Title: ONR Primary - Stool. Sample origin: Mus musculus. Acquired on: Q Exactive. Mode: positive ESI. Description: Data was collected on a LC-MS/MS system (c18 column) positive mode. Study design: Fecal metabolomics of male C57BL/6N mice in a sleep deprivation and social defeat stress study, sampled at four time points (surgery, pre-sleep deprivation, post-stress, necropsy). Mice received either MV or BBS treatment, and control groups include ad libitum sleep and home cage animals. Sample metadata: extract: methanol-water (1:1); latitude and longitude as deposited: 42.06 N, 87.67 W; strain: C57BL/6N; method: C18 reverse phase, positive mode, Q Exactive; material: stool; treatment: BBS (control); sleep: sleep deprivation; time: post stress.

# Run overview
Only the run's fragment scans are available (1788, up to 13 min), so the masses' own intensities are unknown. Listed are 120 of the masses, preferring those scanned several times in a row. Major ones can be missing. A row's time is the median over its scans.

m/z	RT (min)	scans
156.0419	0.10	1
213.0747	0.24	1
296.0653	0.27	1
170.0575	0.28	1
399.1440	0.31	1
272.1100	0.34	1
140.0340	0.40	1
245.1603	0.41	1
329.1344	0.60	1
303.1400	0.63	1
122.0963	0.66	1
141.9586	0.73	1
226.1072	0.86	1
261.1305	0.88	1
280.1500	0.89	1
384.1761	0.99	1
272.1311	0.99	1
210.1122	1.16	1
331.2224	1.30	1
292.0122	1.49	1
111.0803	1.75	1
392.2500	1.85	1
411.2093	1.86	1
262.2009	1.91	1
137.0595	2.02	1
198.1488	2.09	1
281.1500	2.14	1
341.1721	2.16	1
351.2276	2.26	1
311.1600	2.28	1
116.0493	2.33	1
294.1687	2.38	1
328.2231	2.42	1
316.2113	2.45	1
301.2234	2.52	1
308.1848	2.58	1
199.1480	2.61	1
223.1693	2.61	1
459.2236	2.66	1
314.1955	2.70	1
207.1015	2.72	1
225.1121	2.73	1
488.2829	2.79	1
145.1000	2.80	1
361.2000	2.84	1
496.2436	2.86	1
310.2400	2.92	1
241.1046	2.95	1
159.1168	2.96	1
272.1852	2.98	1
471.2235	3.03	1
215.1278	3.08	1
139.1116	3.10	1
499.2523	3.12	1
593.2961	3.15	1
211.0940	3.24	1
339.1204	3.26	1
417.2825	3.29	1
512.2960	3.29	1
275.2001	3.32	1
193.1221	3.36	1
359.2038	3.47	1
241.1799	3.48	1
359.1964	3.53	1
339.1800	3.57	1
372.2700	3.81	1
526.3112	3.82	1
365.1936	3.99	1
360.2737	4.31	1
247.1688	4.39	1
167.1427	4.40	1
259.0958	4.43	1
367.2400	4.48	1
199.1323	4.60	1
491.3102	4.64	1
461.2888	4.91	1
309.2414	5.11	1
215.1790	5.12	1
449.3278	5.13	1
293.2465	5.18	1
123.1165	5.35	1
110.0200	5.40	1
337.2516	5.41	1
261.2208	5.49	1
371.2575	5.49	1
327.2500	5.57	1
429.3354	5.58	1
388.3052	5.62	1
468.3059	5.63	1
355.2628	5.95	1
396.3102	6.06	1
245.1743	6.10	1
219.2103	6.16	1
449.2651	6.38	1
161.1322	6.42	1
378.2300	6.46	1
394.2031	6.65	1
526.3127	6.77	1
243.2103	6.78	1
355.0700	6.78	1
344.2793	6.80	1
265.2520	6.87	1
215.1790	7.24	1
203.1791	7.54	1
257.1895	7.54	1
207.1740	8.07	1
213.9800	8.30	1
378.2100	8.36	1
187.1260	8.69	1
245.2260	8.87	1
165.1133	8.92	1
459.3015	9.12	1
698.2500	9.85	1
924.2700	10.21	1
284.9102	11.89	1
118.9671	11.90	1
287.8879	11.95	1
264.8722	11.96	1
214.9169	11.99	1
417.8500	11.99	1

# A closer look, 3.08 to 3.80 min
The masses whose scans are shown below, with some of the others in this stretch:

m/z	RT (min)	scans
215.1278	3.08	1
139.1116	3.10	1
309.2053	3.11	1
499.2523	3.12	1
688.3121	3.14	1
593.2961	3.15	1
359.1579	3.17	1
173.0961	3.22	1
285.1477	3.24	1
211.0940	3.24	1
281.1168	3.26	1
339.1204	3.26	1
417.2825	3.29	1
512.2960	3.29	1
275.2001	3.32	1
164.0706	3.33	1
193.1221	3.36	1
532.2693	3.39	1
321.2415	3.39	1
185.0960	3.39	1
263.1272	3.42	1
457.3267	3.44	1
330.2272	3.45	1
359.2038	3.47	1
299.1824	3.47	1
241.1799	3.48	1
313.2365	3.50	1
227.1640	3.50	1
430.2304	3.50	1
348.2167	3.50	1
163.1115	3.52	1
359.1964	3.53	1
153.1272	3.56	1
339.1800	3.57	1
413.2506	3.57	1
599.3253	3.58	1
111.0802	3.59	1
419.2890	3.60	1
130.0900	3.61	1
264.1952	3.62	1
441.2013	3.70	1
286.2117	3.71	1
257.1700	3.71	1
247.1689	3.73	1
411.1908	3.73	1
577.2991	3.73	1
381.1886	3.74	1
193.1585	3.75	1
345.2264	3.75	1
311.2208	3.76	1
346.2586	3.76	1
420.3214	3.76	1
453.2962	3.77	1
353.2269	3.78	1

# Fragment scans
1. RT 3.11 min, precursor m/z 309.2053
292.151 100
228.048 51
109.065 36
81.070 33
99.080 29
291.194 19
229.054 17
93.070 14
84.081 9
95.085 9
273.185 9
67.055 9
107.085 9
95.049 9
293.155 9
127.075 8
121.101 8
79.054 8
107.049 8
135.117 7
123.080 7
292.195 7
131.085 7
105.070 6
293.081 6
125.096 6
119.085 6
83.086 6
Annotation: Ion formula C18H29O4+; adduct and structure open. Some main peaks are unassigned, so the spectrum may be mixed.

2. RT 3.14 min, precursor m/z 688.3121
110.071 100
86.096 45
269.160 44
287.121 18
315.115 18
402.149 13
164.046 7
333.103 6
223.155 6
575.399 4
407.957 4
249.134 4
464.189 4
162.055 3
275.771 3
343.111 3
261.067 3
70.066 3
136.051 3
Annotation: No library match. Formula: undetermined. Low-mass fragments fit 110.071 C5H8N3+, 86.096 C5H12N+. Often a marker: 110.071 (histidine immonium), 86.096 (leucine or isoleucine immonium); isomers are possible.

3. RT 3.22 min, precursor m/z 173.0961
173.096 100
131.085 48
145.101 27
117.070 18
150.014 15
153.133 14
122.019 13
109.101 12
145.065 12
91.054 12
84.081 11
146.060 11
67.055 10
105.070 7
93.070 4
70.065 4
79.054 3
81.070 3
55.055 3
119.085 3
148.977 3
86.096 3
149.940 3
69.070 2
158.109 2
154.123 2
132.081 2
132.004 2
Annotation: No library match. Formula: undetermined. Precursor loses CO to 145.101, C2H4 to 145.065, C2H2O to 131.085. Low-mass fragments fit 145.101 C11H13+, 131.085 C10H11+, 119.085 C9H11+, 117.070 C9H9+, 109.101 C8H13+, 105.070 C8H9+, 93.070 C7H9+, 91.054 C7H7+, 81.070 C6H9+, 79.054 C6H7+, 67.055 C5H7+, 55.055 C4H7+. Often a marker: 91.054 (benzyl or tropylium); isomers are possible.

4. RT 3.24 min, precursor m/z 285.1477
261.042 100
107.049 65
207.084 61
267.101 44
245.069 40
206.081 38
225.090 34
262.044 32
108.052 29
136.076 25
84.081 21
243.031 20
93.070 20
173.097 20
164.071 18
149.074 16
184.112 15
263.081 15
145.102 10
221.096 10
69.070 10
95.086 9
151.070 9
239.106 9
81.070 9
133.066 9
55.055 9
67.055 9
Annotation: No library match. Formula: undetermined. Low-mass fragments fit 145.102 C11H13+, 136.076 C8H10NO+, 107.049 C7H7O+, 95.086 C7H11+, 93.070 C7H9+, 84.081 C5H10N+, 81.070 C6H9+, 69.070 C5H9+, 67.055 C5H7+, 55.055 C4H7+. Often a marker: 136.076 (tyrosine immonium), 84.081 (lysine or pipecolate immonium); isomers are possible.

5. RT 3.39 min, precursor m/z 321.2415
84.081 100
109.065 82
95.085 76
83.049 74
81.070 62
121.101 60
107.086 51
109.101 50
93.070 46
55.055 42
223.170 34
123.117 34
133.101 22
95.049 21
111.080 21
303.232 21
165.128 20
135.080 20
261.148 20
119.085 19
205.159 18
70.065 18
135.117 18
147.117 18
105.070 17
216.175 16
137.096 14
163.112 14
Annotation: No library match. Formula: undetermined. Precursor loses H2O to 303.232. Low-mass fragments fit 165.128 C11H17O+, 163.112 C11H15O+, 147.117 C11H15+, 137.096 C9H13O+, 135.117 C10H15+, 135.080 C9H11O+, 133.101 C10H13+, 123.117 C9H15+, 121.101 C9H13+, 119.085 C9H11+, 111.080 C7H11O+, 109.101 C8H13+, 109.065 C7H9O+, 107.086 C8H11+, 105.070 C8H9+, 95.085 C7H11+, 95.049 C6H7O+, 93.070 C7H9+, 84.081 C5H10N+, 83.049 C5H7O+, 81.070 C6H9+, 70.065 C4H8N+, 55.055 C4H7+. Often a marker: 84.081 (lysine or pipecolate immonium), 70.065 (proline immonium); isomers are possible.

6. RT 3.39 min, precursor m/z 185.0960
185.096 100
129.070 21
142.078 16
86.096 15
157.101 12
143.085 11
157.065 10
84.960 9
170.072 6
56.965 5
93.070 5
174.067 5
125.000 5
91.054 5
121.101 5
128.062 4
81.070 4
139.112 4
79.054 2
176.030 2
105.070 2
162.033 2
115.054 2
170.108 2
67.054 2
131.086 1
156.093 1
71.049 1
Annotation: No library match. Formula: undetermined. Precursor loses CO to 157.101, C2H4 to 157.065, C2H2O to 143.085. Low-mass fragments fit 157.101 C12H13+, 143.085 C11H11+, 131.086 C10H11+, 129.070 C10H9+, 121.101 C9H13+, 115.054 C9H7+, 105.070 C8H9+, 93.070 C7H9+, 91.054 C7H7+, 79.054 C6H7+, 67.054 C5H7+. Often a marker: 91.054 (benzyl or tropylium); isomers are possible.

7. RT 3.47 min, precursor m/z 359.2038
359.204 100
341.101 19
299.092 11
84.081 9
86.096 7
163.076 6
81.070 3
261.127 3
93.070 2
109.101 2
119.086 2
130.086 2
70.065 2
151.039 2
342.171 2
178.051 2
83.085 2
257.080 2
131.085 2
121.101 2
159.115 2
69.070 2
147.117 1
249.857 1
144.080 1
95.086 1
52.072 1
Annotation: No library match. Formula: undetermined. Low-mass fragments fit 131.085 C10H11+, 130.086 C6H12NO2+, 121.101 C9H13+, 119.086 C9H11+, 109.101 C8H13+, 95.086 C7H11+, 93.070 C7H9+, 86.096 C5H12N+, 84.081 C5H10N+, 83.085 C6H11+, 81.070 C6H9+, 70.065 C4H8N+, 69.070 C5H9+. Often a marker: 86.096 (leucine or isoleucine immonium), 84.081 (lysine or pipecolate immonium); isomers are possible.

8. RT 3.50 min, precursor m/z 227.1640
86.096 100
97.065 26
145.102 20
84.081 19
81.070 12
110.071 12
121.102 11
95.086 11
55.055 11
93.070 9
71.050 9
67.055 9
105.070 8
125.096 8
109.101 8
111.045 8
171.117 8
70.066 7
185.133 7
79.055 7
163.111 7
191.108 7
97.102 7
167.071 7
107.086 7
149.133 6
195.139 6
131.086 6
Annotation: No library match. Formula: undetermined. Low-mass fragments fit 149.133 C11H17+, 125.096 C8H13O+, 121.102 C9H13+, 109.101 C8H13+, 107.086 C8H11+, 97.102 C7H13+, 97.065 C6H9O+, 95.086 C7H11+, 93.070 C7H9+, 81.070 C6H9+, 71.050 C4H7O+, 67.055 C5H7+, 55.055 C4H7+.

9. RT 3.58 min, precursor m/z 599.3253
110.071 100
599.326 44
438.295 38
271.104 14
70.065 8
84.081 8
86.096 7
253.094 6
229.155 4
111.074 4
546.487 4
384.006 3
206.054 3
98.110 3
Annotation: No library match. Formula: undetermined. Low-mass fragments fit 110.071 C5H8N3+, 86.096 C5H12N+, 84.081 C5H10N+, 70.065 C4H8N+. Often a marker: 110.071 (histidine immonium); isomers are possible.

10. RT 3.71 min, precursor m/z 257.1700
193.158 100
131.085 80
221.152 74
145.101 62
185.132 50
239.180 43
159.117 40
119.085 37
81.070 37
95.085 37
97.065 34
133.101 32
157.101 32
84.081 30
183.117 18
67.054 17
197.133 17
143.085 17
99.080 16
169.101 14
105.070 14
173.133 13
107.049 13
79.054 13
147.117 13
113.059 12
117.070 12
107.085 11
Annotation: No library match. Formula: undetermined. Low-mass fragments fit 97.065 C6H9O+, 95.085 C7H11+, 81.070 C6H9+, 79.054 C6H7+, 67.054 C5H7+.

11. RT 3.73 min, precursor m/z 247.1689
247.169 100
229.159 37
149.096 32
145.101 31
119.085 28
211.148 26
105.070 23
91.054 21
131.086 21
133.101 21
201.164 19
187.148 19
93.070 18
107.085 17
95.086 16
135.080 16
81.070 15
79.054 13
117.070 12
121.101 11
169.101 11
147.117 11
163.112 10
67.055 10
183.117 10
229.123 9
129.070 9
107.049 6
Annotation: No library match. Formula: undetermined. Precursor loses H2O to 229.159, 2 H2O to 211.148, CH2O2 to 201.164, C2H4O2 to 187.148. Low-mass fragments fit 163.112 C11H15O+, 149.096 C10H13O+, 147.117 C11H15+, 145.101 C11H13+, 135.080 C9H11O+, 133.101 C10H13+, 131.086 C10H11+, 129.070 C10H9+, 121.101 C9H13+, 119.085 C9H11+, 117.070 C9H9+, 107.085 C8H11+, 107.049 C7H7O+, 105.070 C8H9+, 95.086 C7H11+, 93.070 C7H9+, 91.054 C7H7+, 81.070 C6H9+, 79.054 C6H7+, 67.055 C5H7+. Often a marker: 91.054 (benzyl or tropylium); isomers are possible.

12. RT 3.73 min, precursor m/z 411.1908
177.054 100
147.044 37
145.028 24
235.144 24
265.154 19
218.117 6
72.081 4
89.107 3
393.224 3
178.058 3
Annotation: [M+H]+ of C23H26N2O5, probably COc1cc(C=CC(=O)NCCCCNC(=O)C=Cc2ccc(O)cc2)ccc1O.
Peak assignments:
265.154 C14H21N2O3+
235.144 C13H19N2O2+
218.117 C13H16NO2+
177.054 C10H9O3+ feruloyl acylium
147.044 C9H7O2+ coumaroyl acylium
145.028 C9H5O2+
72.081 C4H10N+
Chance of each structure for C23H26N2O5 [M+H]+:
COc1cc(C=CC(=O)NCCCCNC(=O)C=Cc2ccc(O)cc2)ccc1O, p=73%
Coumaroyl feruloylputrescine, COc1cc(C=CC(=O)N(CCCCN)C(=O)C=Cc2ccc(O)cc2)ccc1O, p=4%
not listed, p=23%

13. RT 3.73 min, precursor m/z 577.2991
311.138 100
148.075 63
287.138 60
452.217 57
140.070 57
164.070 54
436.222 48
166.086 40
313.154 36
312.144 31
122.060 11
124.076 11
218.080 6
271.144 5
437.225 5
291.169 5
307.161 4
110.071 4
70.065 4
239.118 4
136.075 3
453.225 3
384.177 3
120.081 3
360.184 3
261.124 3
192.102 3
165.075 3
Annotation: Best ion formula, uncertain: C32H41N4O6+.
Peak assignments:
452.217 C25H30N3O5+
436.222 C25H30N3O4+
313.154 C18H21N2O3+
311.138 C18H19N2O3+
307.161 C11H23N4O6+
291.169 C16H23N2O3+
287.138 C16H19N2O3+
271.144 C16H19N2O2+
218.080 C12H12NO3+
166.086 C9H12NO2+
164.070 C9H10NO2+
148.075 C9H10NO+
140.070 C7H10NO2+
124.076 C7H10NO+
122.060 C7H8NO+

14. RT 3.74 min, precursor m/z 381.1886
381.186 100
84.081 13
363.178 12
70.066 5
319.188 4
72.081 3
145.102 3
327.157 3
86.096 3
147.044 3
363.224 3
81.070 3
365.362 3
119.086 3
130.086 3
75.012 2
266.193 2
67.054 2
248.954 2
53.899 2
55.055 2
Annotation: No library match. Candidate ion formulas, none certain: C19H26N4NaO3+, score 0.08. Precursor loses H2O to 363.178, 3 H2O to 327.157. Low-mass fragments fit 130.086 C6H12NO2+, 119.086 C9H11+, 86.096 C5H12N+, 84.081 C5H10N+, 81.070 C6H9+, 72.081 C4H10N+, 70.066 C4H8N+, 67.054 C5H7+. Often a marker: 86.096 (leucine or isoleucine immonium), 84.081 (lysine or pipecolate immonium), 70.066 (proline immonium); isomers are possible.

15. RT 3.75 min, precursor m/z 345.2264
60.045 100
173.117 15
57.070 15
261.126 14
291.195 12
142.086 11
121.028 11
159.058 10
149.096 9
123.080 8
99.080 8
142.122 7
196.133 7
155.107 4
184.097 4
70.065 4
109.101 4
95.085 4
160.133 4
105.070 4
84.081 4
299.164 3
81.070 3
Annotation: Best ion formula, uncertain: C18H33O6+. A better scan would help confirm this. Some main peaks are unassigned, so the spectrum may be mixed.

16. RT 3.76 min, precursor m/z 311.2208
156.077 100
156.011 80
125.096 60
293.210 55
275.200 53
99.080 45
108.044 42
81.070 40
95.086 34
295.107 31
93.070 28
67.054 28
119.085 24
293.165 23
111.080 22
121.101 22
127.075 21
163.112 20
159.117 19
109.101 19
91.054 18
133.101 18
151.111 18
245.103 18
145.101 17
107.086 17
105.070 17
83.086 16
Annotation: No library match. Formula: undetermined. Precursor loses H2O to 293.210, 2 H2O to 275.200. Low-mass fragments fit 163.112 C11H15O+, 156.077 C6H10N3O2+, 133.101 C10H13+, 127.075 C7H11O2+, 125.096 C8H13O+, 121.101 C9H13+, 119.085 C9H11+, 111.080 C7H11O+, 109.101 C8H13+, 108.044 C6H6NO+, 107.086 C8H11+, 105.070 C8H9+, 99.080 C6H11O+, 95.086 C7H11+, 93.070 C7H9+, 91.054 C7H7+, 83.086 C6H11+, 81.070 C6H9+, 67.054 C5H7+. Often a marker: 91.054 (benzyl or tropylium); isomers are possible.

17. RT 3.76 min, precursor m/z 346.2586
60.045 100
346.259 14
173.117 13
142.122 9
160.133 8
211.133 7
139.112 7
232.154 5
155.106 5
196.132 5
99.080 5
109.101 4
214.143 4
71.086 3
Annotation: Best ion formula, uncertain: C18H36NO5+. A better scan would help confirm this.
Peak assignments:
346.259 C18H36NO5+ (precursor)
232.154 C11H22NO4+
173.117 C9H17O3+
160.133 C8H18NO2+
155.106 C9H15O2+
142.122 C8H16NO+
139.112 C9H15O+
109.101 C8H13+
99.080 C6H11O+
60.045 C2H6NO+

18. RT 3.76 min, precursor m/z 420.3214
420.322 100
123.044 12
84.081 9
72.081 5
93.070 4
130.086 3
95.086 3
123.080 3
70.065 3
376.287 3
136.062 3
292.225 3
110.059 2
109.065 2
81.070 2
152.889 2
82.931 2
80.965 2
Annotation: Best ion formula, uncertain: C24H42N3O3+. A better scan would help confirm this.
Peak assignments:
420.322 C24H42N3O3+ (precursor)
130.086 C6H12NO2+
123.080 C8H11O+
123.044 C7H7O2+
110.059 C6H8NO+
109.065 C7H9O+
95.086 C7H11+
93.070 C7H9+
84.081 C5H10N+
81.070 C6H9+
72.081 C4H10N+
70.065 C4H8N+

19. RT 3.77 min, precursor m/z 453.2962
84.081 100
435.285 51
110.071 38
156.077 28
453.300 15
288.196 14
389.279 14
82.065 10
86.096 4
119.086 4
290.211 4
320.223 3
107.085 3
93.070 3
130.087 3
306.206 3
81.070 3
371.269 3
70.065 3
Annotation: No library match. Candidate ion formulas, none certain: C25H37N6O2+, score 0.56. Top candidate: [M+H]+ of C25H36N6O2. Assuming C25H37N6O2+: fragments: 435.285 C25H35N6O+, 288.196 C18H26NO2+, 156.077 C6H10N3O2+, 119.086 C9H11+, 110.071 C5H8N3+, 86.096 C5H12N+, 84.081 C5H10N+, 82.065 C5H8N+. Precursor loses H2O to 435.285.

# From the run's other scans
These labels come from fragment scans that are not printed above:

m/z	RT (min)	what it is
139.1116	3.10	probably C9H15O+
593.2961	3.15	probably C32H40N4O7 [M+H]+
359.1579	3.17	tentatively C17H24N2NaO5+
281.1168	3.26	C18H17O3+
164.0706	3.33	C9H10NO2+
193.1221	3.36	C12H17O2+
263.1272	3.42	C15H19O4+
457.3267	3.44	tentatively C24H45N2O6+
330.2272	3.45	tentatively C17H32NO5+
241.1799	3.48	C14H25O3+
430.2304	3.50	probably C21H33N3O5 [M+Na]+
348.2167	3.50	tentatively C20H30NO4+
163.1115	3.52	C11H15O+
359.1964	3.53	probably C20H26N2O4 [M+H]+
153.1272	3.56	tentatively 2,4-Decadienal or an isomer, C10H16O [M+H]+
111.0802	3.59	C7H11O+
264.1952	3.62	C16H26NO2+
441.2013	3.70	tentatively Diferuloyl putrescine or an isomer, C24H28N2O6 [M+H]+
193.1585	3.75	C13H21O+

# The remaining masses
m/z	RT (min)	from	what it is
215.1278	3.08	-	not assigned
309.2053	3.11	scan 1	probably C18H29O4+ (the spectrum may be mixed)
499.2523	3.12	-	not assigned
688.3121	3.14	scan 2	not assigned
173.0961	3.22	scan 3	not assigned
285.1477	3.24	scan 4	not assigned
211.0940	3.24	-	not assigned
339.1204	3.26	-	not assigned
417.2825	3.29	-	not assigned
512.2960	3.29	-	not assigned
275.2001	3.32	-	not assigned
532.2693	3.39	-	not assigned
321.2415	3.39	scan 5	not assigned
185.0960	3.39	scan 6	not assigned
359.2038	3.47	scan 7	not assigned
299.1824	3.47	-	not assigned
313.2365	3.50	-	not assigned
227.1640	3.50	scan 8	not assigned
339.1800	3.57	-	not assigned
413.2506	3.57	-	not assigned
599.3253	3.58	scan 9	not assigned
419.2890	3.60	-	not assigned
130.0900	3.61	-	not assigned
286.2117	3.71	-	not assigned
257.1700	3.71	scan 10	not assigned
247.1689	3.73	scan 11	not assigned
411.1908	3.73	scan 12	likely COc1cc(C=CC(=O)NCCCCNC(=O)C=Cc2ccc(O)cc2)ccc1O, C23H26N2O5 [M+H]+
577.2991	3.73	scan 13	tentatively C32H41N4O6+
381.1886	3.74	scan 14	not assigned
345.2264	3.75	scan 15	tentatively C18H33O6+ (the spectrum may be mixed)
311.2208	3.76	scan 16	not assigned
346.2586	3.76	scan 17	tentatively C18H36NO5+
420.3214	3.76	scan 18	tentatively C24H42N3O3+
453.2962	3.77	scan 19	not assigned
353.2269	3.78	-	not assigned